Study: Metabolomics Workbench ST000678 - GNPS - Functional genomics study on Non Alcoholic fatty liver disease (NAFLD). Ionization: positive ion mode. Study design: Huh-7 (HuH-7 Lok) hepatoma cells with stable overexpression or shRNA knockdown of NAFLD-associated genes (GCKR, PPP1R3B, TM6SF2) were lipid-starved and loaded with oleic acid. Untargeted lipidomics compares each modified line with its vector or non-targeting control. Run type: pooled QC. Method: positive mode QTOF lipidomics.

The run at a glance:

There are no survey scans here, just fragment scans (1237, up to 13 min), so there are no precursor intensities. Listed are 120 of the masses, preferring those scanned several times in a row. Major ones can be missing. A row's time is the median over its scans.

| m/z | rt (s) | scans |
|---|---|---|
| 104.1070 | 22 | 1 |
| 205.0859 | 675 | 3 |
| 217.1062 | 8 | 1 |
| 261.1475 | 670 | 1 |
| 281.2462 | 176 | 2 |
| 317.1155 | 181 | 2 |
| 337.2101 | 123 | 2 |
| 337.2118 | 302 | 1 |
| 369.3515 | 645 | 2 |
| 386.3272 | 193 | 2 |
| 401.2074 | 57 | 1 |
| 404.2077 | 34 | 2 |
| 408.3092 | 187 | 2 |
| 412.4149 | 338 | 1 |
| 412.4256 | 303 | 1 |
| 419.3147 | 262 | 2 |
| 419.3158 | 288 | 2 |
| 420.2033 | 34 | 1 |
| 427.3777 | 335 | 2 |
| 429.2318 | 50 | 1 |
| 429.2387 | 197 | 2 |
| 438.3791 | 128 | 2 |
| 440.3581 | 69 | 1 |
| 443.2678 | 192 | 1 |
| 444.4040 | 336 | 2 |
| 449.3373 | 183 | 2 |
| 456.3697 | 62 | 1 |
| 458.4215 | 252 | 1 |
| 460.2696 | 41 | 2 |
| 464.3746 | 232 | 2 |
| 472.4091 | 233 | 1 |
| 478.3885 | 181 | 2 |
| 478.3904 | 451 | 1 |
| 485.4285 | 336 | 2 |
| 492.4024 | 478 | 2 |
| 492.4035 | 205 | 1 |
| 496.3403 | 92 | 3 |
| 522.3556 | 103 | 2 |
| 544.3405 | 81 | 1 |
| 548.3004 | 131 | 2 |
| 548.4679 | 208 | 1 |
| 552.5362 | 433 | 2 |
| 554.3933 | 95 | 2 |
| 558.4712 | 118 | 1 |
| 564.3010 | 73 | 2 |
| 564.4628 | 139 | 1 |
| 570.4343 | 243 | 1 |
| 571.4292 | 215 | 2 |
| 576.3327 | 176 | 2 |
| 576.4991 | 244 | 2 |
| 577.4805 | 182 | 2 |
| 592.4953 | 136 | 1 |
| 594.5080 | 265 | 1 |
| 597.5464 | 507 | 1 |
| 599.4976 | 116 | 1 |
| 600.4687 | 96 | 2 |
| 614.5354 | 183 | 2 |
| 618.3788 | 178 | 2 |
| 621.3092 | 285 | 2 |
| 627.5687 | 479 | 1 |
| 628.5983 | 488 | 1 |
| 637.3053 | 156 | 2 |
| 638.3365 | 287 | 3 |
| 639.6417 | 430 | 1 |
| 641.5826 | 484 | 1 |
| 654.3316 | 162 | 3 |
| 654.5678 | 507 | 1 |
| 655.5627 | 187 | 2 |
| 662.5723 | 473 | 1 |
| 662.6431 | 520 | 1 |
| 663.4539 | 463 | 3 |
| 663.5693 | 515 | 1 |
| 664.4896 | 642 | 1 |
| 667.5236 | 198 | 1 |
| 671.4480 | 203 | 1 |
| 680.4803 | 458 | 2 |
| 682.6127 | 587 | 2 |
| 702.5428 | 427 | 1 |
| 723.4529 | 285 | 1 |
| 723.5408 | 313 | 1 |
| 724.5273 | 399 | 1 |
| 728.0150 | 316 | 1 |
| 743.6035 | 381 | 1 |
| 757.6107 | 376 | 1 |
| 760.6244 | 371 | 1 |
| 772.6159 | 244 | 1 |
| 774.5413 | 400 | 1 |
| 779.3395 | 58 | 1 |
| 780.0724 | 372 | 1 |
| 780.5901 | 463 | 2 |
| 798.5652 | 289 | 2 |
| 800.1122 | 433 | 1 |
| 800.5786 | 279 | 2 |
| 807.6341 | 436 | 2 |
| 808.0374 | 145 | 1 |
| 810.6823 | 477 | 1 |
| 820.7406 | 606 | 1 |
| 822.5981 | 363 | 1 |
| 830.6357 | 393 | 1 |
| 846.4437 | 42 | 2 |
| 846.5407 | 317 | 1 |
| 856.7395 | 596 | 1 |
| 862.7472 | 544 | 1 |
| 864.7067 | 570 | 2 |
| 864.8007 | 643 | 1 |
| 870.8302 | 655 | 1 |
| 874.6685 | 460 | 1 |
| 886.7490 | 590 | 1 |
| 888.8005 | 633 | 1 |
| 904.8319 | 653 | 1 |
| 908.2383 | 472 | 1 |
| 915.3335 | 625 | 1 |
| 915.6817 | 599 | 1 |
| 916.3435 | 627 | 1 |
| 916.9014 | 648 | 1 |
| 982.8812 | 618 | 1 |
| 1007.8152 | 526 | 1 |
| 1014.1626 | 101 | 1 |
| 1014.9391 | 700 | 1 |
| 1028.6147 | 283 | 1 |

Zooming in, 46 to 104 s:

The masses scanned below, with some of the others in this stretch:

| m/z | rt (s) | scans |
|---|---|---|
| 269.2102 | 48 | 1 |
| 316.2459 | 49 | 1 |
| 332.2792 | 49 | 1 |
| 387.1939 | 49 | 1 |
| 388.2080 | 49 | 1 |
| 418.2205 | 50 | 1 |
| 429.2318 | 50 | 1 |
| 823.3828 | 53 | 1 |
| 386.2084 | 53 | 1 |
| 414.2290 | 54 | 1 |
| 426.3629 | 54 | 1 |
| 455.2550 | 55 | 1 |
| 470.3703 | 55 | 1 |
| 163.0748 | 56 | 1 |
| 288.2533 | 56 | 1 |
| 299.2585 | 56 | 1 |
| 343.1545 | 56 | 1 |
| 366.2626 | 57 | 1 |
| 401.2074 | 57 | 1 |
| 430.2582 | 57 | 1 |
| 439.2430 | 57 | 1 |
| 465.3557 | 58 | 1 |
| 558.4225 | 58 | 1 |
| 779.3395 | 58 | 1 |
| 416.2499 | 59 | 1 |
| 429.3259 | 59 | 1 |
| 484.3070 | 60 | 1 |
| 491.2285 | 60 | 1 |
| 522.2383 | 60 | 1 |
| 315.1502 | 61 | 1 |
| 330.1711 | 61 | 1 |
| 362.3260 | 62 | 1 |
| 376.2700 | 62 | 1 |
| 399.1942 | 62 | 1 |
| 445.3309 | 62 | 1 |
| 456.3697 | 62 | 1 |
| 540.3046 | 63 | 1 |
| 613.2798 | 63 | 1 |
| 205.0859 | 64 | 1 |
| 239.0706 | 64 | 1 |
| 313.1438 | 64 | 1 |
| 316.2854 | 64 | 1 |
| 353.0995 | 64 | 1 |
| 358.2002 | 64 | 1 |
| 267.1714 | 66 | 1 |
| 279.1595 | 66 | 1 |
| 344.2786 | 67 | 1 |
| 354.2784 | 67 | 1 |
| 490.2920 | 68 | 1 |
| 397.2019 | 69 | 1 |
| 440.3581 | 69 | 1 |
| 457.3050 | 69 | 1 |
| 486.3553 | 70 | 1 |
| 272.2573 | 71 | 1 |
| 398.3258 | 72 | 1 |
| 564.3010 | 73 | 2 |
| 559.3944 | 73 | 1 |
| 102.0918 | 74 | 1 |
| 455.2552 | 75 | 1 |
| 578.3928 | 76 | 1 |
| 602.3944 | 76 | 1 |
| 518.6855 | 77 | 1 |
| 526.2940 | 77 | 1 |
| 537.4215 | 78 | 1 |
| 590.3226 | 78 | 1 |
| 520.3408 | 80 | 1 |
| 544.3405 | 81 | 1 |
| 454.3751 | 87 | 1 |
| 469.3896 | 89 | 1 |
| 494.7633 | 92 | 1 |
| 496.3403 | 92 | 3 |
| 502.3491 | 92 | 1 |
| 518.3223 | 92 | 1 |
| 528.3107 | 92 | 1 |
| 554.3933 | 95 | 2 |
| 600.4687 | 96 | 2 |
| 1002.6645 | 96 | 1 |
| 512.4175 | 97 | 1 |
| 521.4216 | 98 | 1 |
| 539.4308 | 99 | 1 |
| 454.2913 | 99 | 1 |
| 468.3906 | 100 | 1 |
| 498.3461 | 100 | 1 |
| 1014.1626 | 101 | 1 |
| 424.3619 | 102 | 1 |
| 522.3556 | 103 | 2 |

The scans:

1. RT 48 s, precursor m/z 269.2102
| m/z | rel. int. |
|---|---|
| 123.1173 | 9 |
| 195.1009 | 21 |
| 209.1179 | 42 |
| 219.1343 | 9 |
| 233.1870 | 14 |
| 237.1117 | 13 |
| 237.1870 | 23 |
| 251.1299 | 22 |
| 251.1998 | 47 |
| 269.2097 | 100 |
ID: Tentative composition C16H29O3+.

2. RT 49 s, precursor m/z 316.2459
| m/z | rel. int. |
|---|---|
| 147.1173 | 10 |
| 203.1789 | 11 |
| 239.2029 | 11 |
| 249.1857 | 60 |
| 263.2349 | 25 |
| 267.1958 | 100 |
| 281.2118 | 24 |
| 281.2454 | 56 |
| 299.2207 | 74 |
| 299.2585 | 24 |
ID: Precursor loses NH3 to 299.2207. Formula: undetermined. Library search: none.

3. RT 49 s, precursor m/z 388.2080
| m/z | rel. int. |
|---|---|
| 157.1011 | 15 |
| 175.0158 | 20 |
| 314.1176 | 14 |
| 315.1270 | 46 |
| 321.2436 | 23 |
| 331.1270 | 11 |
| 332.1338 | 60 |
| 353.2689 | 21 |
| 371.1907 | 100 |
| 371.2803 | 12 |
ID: Small ions: 157.1011 C12H13+. Formula: undetermined. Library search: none.

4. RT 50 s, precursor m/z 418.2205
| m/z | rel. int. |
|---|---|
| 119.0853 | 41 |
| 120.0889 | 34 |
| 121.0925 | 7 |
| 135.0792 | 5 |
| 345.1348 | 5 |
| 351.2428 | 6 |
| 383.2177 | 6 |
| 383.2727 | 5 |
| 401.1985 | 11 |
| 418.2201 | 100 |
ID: Small ions: 119.0853 C9H11+. Formula: undetermined. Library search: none.

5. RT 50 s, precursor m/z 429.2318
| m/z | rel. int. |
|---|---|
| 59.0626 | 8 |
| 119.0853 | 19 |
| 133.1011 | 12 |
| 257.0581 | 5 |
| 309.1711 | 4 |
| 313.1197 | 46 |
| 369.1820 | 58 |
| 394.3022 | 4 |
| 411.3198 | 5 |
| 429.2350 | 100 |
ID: Small ions: 133.1011 C10H13+, 119.0853 C9H11+. Formula: undetermined. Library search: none.

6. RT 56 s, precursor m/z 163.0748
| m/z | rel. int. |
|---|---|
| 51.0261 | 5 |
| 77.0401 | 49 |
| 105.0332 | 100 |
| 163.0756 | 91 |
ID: Tentative composition C10H11O2+. The call may need more than this one scan. (p = 0.73).
Ranked candidates for C10H10O2 [M+H]+:
  Allyl benzoate, C=CCOC(=O)c1ccccc1, p=20%
  Benzoylacetone, CC(=O)CC(=O)c1ccccc1, p=4%
  cyclopropyl benzoate, O=C(OC1CC1)c1ccccc1, p=3%
  other, p=73%
Peaks:
  163.0756 C10H11O2+ (precursor)
  105.0332 C7H5O+

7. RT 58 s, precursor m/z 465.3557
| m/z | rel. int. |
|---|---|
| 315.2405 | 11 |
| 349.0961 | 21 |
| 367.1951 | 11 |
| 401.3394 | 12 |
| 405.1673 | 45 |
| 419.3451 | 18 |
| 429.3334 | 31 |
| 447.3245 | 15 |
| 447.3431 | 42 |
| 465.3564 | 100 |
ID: Tentative composition C28H49O5+.

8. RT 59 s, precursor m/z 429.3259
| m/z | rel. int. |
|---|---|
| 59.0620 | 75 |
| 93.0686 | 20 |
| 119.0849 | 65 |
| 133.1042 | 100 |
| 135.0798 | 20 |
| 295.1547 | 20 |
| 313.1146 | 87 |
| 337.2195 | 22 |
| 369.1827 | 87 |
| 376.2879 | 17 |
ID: Small ions: 119.0849 C9H11+. Formula: undetermined. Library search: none.

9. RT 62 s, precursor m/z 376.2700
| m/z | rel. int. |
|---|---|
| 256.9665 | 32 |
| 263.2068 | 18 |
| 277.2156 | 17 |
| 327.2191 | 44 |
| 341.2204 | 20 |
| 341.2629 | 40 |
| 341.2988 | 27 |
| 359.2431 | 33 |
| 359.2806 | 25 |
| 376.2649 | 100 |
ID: Precursor loses NH3 to 359.2431. Formula: undetermined. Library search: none.

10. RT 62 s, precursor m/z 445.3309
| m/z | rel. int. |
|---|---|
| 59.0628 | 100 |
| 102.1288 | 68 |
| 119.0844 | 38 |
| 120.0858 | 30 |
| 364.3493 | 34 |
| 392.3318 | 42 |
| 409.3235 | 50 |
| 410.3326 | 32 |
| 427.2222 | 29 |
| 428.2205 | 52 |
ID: Formula: undetermined. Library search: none.

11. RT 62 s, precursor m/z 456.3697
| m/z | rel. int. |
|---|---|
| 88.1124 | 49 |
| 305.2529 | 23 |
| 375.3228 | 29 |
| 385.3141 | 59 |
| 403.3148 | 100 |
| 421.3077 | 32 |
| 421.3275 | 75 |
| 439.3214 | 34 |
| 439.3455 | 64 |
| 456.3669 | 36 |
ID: Precursor loses NH3 to 439.3455. Small ions: 88.1124 C5H14N+. Formula: undetermined. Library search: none.

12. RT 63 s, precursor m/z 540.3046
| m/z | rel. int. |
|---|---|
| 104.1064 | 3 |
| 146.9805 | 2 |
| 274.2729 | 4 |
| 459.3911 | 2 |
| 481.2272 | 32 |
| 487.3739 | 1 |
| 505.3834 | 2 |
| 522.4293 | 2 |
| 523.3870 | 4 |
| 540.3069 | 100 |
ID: Tentative composition C26H48NNaO7P+. The call may need more than this one scan.

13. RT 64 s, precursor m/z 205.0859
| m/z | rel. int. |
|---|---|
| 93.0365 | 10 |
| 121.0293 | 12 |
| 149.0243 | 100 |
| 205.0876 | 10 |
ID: [M+H-H2O]+ of C12H14O4; probably Monobutyl phthalate, CCCCOC(=O)c1ccccc1C(=O)O or a near isomer. (p = 0.81). Class: Benzene and substituted derivatives.
Ranked candidates for C12H14O4 [M+H-H2O]+:
  Monobutyl phthalate, CCCCOC(=O)c1ccccc1C(=O)O, p=39%
  other, p=61%
Peaks:
  205.0876 C12H13O3+ (precursor)
  149.0243 C8H5O3+
  121.0293 C7H5O2+

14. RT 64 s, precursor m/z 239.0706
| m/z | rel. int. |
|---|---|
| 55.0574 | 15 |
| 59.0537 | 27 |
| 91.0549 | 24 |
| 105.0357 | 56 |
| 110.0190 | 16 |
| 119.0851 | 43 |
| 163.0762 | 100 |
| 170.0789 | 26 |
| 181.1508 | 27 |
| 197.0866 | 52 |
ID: Tentative composition C15H11O3+. The call may need more than this one scan.

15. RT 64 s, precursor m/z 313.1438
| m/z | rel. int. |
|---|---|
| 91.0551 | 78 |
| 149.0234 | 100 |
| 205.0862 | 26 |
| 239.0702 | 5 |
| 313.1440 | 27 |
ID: [M+H]+ of C19H20O4; probably Benzyl butyl phthalate, CCCCOC(=O)c1ccccc1C(=O)OCc1ccccc1 or a near isomer. (p = 0.81). Class: Benzene and substituted derivatives.
Ranked candidates for C19H20O4 [M+H]+:
  Benzyl butyl phthalate, CCCCOC(=O)c1ccccc1C(=O)OCc1ccccc1, p=45%
  other, p=55%
Peaks:
  313.1440 C19H21O4+ (precursor)
  239.0702 C15H11O3+
  205.0862 C12H13O3+
  149.0234 C8H5O3+
  91.0551 C7H7+

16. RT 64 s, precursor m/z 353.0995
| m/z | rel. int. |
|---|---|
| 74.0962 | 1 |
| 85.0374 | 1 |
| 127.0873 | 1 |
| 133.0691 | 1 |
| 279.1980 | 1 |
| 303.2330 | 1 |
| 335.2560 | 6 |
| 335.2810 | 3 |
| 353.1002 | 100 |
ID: Small ions: 127.0873 C6H11N2O+, 74.0962 C4H12N+. Formula: undetermined. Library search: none.

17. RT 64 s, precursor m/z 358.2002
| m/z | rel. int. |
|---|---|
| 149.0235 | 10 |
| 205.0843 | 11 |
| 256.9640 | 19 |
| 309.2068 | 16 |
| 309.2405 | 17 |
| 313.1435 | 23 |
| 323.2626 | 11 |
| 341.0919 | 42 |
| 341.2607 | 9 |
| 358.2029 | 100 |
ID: Precursor loses C2H7N to 313.1435. Formula: undetermined. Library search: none.

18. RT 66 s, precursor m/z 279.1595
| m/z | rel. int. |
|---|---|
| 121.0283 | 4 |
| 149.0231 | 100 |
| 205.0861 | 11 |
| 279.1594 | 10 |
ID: Likely formula C16H22O4 ([M+H]+, ion C16H23O4+). (p = 0.81). Class: Benzene and substituted derivatives.
Ranked candidates for C16H22O4 [M+H]+:
  Dibutyl phthalate, CCCCOC(=O)c1ccccc1C(=O)OCCCC, p=34%
  Octyl hydrogen phthalate, CCCCCCCCOC(=O)c1ccccc1C(=O)O, p=8%
  Diisobutyl phthalate, CC(C)COC(=O)c1ccccc1C(=O)OCC(C)C, p=8%
  Butyl isobutyl phthalate, CCCCOC(=O)c1ccccc1C(=O)OCC(C)C, p=6%
  1-O-ethyl 2-O-(2-ethylbutyl) benzene-1,2-dicarboxylate, CCOC(=O)c1ccccc1C(=O)OCC(CC)CC (in silico), p=3%
  other, p=41%
Peaks:
  279.1594 C16H23O4+ (precursor)
  205.0861 C12H13O3+
  149.0231 C8H5O3+
  121.0283 C7H5O2+

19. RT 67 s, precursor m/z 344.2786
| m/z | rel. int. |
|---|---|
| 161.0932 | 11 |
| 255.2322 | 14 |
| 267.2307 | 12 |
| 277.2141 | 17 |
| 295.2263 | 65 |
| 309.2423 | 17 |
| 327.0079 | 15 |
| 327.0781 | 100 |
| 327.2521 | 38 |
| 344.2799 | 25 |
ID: Likely formula C19H34O4 ([M+NH4]+, ion C19H38NO4+). (p = 0.75).
Peaks:
  344.2799 C19H38NO4+ (precursor)
  327.2521 C19H35O4+
  309.2423 C19H33O3+
  295.2263 C18H31O3+
  267.2307 C17H31O2+
  255.2322 C16H31O2+

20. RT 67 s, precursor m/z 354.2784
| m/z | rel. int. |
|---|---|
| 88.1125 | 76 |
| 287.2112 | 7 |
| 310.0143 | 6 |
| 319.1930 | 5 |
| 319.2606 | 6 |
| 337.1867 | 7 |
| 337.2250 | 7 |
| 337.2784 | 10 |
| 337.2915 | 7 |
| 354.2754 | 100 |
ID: Small ions: 88.1125 C5H14N+. Tentative formulas, best first: C24H36NO+ 0.49. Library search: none.

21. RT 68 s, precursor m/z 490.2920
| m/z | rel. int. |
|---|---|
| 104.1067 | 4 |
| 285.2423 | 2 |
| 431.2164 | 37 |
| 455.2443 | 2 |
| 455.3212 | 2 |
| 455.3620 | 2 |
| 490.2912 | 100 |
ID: A weak lead: LPC 14:0, C22H46NO7P, [M+Na]+. (p = 0.50).
Peaks:
  490.2912 C22H46NNaO7P+ (precursor)
  431.2164 C19H37NaO7P+
  285.2423 C17H33O3+
  104.1067 C5H14NO+

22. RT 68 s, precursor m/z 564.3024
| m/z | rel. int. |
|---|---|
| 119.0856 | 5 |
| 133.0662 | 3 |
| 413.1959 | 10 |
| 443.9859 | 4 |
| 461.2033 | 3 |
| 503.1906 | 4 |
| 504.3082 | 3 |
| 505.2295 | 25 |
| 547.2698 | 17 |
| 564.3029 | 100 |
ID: Precursor loses C3H9N to 505.2295. Small ions: 119.0856 C9H11+. Formula: undetermined. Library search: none.

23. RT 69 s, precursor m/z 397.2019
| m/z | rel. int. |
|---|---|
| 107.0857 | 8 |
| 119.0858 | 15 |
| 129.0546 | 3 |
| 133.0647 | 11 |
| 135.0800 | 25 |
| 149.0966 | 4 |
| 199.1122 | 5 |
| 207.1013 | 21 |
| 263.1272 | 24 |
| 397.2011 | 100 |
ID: Tentative composition C24H29O5+. (p = 0.58).
Ranked candidates for C24H30O6 [M+H-H2O]+:
  Dimethyldibenzylidene sorbitol, Cc1ccc(C2OC3COC(c4ccc(C)c(C)c4)OC3C(C(O)CO)O2)cc1C, p=10%
  Cc1cc(C)cc(C2OC3COC(c4cc(C)cc(C)c4)OC3C(C(O)CO)O2)c1, p=3%
  other, p=87%
Peaks:
  397.2011 C24H29O5+ (precursor)
  263.1272 C15H19O4+
  207.1013 C12H15O3+
  199.1122 C14H15O+
  149.0966 C10H13O+
  135.0800 C9H11O+
  133.0647 C9H9O+
  129.0546 C6H9O3+
  119.0858 C9H11+
  107.0857 C8H11+

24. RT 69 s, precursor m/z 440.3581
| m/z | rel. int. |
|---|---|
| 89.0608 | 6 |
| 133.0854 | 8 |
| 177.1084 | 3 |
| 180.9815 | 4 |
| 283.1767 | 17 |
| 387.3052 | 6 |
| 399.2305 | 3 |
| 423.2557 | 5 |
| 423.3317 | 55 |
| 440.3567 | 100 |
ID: [M+NH4]+ of C22H46O7; a weak lead is CCCCCCCCCCOCCOCCOCCOCCOCCOCCO or something close to it. (p = 0.57). Class: Organooxygen compounds. This scan alone may not settle the call.
Peaks:
  440.3567 C22H50NO7+ (precursor)
  423.3317 C22H47O7+
  283.1767 C12H27O7+
  133.0854 C6H13O3+

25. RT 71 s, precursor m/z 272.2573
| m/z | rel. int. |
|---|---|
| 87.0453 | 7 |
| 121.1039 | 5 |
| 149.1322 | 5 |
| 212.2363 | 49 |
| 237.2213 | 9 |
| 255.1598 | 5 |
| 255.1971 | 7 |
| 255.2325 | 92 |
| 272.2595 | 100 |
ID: Tentative composition C16H34NO2+. (p = 0.75).
Peaks:
  272.2595 C16H34NO2+ (precursor)
  255.2325 C16H31O2+
  237.2213 C16H29O+
  212.2363 C14H30N+
  149.1322 C11H17+

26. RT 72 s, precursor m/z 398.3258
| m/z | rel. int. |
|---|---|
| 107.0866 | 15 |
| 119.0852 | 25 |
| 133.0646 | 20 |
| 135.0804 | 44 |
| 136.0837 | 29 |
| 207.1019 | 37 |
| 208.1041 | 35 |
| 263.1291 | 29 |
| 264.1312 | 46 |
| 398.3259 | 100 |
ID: Tentative composition C23H44NO4+.

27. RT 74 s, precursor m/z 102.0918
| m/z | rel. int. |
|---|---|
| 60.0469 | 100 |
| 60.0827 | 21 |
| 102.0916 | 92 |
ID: Tentative composition C5H12NO+.

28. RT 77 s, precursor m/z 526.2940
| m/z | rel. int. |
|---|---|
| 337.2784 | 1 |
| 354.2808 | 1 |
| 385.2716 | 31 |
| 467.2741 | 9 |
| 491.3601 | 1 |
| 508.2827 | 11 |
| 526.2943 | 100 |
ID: [M+H]+ of LPE 22:6, C27H44NO7P (rule-based lipid annotation).
Peaks:
  526.2943 C27H45NO7P+ (precursor)
  508.2827 C27H43NO6P+
  354.2808 C24H36NO+

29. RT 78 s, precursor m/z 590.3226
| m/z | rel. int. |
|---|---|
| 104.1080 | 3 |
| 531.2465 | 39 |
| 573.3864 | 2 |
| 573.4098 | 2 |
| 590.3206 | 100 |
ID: Likely the lipid LPC 22:6 (C30H50NO7P, [M+Na]+). (p = 0.73).
Peaks:
  590.3206 C30H50NNaO7P+ (precursor)
  531.2465 C27H41NaO7P+

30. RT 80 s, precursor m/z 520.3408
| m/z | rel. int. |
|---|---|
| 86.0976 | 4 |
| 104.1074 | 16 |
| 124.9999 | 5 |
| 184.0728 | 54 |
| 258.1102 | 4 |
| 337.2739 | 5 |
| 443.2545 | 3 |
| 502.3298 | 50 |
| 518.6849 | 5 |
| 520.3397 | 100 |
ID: LPC 18:2, C26H50NO7P, [M+H]+; lysophosphatidylcholine by its class-specific fragments.
Peaks:
  520.3397 C26H51NO7P+ (precursor)
  502.3298 C26H49NO6P+
  443.2545 C23H40O6P+
  337.2739 C21H37O3+
  258.1102 C8H21NO6P+
  184.0728 C5H15NO4P+
  124.9999 C2H6O4P+
  104.1074 C5H14NO+

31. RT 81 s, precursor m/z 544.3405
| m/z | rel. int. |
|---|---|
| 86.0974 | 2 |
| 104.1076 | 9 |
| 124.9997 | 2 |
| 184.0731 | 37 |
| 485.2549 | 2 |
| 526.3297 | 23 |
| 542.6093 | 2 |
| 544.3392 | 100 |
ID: Level 3: LPC 20:4 | C28H50NO7P | [M+H]+. Double-bond position and branching are not determined.
Peaks:
  544.3392 C28H51NO7P+ (precursor)
  526.3297 C28H49NO6P+
  184.0731 C5H15NO4P+
  124.9997 C2H6O4P+
  104.1076 C5H14NO+
  86.0974 C5H12N+

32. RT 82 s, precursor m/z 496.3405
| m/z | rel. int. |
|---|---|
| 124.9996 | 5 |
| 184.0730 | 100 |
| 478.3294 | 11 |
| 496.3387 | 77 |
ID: The ion is C24H51NO7P+. (p = 0.99). Class: Glycerophospholipids.
Peaks:
  496.3387 C24H51NO7P+ (precursor)
  478.3294 C24H49NO6P+
  184.0730 C5H15NO4P+
  124.9996 C2H6O4P+

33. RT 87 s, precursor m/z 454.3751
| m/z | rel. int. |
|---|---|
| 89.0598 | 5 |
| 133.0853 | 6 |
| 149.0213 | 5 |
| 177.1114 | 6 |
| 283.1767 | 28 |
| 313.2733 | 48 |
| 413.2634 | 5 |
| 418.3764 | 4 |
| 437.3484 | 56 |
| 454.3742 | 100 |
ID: Likely formula C23H48O7 ([M+NH4]+, ion C23H52NO7+). (p = 0.90). Class: Organooxygen compounds.
Ranked candidates for C23H48O7 [M+NH4]+:
  CCCCCCCCCCCOCCOCCOCCOCCOCCOCCO, p=45%
  other, p=55%
Peaks:
  454.3742 C23H52NO7+ (precursor)
  437.3484 C23H49O7+
  283.1767 C12H27O7+
  177.1114 C8H17O4+
  133.0853 C6H13O3+
  89.0598 C4H9O2+

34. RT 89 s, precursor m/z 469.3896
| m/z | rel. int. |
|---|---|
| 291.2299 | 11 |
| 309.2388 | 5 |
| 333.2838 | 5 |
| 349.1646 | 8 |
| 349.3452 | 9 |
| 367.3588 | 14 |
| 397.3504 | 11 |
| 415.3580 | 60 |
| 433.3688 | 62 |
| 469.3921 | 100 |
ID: Likely formula C28H52O5 ([M+H]+, ion C28H53O5+). (p = 0.86).
Peaks:
  469.3921 C28H53O5+ (precursor)
  433.3688 C28H49O3+
  415.3580 C28H47O2+
  367.3588 C24H47O2+
  349.3452 C24H45O+

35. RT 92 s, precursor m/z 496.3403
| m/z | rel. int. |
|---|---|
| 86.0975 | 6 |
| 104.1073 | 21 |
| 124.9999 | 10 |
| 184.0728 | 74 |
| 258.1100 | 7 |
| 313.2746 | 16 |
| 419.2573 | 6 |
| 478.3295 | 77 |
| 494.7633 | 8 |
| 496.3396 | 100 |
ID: Fragments are those of a lysophosphatidylcholine. Mass fits LPC 16:0, C24H50NO7P, as [M+H]+.
Peaks:
  496.3396 C24H51NO7P+ (precursor)
  478.3295 C24H49NO6P+
  419.2573 C21H40O6P+
  313.2746 C19H37O3+
  258.1100 C8H21NO6P+
  184.0728 C5H15NO4P+
  124.9999 C2H6O4P+
  104.1073 C5H14NO+
  86.0975 C5H12N+

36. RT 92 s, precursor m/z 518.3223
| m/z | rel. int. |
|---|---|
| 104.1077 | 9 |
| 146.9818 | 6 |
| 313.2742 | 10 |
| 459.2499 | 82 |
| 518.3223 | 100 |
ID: Elutes with scan 35, and the two masses fit one molecule, C24H50NO7P, as [M+H]+ there and [M+Na]+ here. LPC 16:0, C24H50NO7P, [M+Na]+ (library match). Compound class: lysophosphatidylcholine.
Peaks:
  518.3223 C24H50NNaO7P+ (precursor)
  459.2499 C21H41NaO7P+
  313.2742 C19H37O3+
  146.9818 C2H5NaO4P+
  104.1077 C5H14NO+

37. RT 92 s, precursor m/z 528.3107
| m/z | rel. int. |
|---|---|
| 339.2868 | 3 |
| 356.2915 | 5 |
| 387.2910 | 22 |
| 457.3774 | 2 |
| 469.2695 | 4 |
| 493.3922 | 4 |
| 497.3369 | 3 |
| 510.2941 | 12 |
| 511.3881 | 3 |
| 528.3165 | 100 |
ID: Lipid: LPE 22:5 (C27H46NO7P, [M+H]+). Double-bond position and branching are not determined.
Peaks:
  469.2695 C25H42O6P+
  387.2910 C25H39O3+

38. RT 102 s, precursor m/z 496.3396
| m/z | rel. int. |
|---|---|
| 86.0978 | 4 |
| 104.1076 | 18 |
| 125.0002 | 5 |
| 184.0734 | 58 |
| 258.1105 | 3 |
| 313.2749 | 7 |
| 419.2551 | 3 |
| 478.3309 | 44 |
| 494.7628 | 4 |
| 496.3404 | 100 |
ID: [M+H]+ of LPC 16:0, C24H50NO7P (rule-based lipid annotation). The spectrum gives chain length, not branching or attachment site.
Peaks:
  496.3404 C24H51NO7P+ (precursor)
  478.3309 C24H49NO6P+
  419.2551 C21H40O6P+
  313.2749 C19H37O3+
  258.1105 C8H21NO6P+
  184.0734 C5H15NO4P+
  125.0002 C2H6O4P+
  104.1076 C5H14NO+

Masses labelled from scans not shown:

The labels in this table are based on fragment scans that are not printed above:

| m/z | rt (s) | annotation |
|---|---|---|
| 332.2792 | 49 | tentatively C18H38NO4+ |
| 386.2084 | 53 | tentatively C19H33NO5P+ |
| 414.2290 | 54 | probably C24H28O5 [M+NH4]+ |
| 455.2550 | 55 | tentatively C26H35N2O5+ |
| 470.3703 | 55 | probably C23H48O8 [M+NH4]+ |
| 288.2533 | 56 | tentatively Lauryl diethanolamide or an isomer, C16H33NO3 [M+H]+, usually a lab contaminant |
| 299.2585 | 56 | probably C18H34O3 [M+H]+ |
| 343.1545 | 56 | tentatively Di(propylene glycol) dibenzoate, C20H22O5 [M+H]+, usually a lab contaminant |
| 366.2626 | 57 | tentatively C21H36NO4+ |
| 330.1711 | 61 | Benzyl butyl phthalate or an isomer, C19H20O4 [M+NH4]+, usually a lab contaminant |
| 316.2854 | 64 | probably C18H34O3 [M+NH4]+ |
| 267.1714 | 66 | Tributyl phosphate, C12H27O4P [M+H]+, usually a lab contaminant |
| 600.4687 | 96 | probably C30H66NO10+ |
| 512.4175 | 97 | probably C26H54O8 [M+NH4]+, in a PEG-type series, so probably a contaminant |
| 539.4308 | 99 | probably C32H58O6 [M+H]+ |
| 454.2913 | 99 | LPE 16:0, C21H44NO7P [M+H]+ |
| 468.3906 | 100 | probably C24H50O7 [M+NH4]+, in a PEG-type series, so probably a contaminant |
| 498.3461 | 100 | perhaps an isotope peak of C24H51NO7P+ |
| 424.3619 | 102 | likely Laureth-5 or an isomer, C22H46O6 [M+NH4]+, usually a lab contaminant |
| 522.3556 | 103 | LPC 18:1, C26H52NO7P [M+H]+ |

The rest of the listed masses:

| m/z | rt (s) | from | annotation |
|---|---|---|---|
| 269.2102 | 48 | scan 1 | tentatively C16H29O3+ |
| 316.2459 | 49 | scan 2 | unlabelled |
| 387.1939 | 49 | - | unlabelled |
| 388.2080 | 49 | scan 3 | unlabelled |
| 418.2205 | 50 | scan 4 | unlabelled |
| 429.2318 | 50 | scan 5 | unlabelled |
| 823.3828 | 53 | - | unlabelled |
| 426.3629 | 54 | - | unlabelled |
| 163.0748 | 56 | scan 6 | tentatively C10H11O2+ |
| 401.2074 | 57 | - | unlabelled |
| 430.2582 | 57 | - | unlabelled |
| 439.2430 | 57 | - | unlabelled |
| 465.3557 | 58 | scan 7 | tentatively C28H49O5+ |
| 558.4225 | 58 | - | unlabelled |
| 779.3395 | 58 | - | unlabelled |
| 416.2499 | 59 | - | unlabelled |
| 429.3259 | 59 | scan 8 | unlabelled |
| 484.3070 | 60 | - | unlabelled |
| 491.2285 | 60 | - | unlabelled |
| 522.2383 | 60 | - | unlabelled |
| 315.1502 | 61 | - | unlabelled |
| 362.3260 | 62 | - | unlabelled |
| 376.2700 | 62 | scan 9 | unlabelled |
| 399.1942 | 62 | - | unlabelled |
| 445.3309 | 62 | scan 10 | unlabelled |
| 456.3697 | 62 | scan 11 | unlabelled |
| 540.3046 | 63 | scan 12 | tentatively C26H48NNaO7P+ |
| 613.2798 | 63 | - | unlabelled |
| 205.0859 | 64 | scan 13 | likely Monobutyl phthalate or an isomer, C12H14O4 [M+H-H2O]+, usually a lab contaminant |
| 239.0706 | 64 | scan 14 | tentatively C15H11O3+ |
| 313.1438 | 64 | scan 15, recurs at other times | likely Benzyl butyl phthalate or an isomer, C19H20O4 [M+H]+, usually a lab contaminant (perhaps background, or a peak's tail) |
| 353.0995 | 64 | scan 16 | unlabelled |
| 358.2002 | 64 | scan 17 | unlabelled |
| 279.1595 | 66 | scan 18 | probably C16H22O4 [M+H]+ |
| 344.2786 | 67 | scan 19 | probably C19H34O4 [M+NH4]+ |
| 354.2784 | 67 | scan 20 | unlabelled |
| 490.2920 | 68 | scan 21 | tentatively LPC 14:0, C22H46NO7P [M+Na]+ |
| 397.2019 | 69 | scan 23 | tentatively C24H29O5+ |
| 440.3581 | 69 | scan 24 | tentatively CCCCCCCCCCOCCOCCOCCOCCOCCOCCO or an isomer, C22H46O7 [M+NH4]+, usually a lab contaminant |
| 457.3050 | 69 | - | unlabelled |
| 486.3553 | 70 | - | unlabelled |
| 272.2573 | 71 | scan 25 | tentatively C16H34NO2+ |
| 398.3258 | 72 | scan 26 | tentatively C23H44NO4+ |
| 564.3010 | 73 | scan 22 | unlabelled |
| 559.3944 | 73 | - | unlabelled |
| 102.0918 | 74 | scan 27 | tentatively C5H12NO+ |
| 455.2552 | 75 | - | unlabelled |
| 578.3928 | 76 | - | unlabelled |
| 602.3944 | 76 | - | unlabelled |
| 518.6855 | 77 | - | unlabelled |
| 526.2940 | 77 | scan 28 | LPE 22:6, C27H44NO7P [M+H]+ |
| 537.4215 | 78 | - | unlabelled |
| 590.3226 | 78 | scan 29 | likely LPC 22:6, C30H50NO7P [M+Na]+ |
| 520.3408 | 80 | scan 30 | LPC 18:2, C26H50NO7P [M+H]+ |
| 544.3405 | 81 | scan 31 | LPC 20:4, C28H50NO7P [M+H]+ |
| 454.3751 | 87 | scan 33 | probably C23H48O7 [M+NH4]+ |
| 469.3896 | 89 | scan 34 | probably C28H52O5 [M+H]+ |
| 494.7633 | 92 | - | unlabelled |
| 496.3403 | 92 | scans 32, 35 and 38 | LPC 16:0, C24H50NO7P [M+H]+ |
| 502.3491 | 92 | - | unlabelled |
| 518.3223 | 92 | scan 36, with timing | probably [M+Na]+ of the molecule that gives 496.3403 (LPC 16:0) |
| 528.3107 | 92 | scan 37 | LPE 22:5, C27H46NO7P [M+H]+ |
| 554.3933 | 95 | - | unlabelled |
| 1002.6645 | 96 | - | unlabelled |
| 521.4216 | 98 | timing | probably [M+H-H2O]+ of the molecule that gives 539.4308 (C32H58O6) |
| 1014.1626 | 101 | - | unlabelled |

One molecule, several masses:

- At 92 s, 2 masses probably come from one molecule, LPC 16:0 (C24H50NO7P): 496.3403 [M+H]+ and 518.3223 [M+Na]+.
- At 99 s, 2 masses probably come from one molecule, C32H58O6: 539.4308 [M+H]+ and 521.4216 [M+H-H2O]+.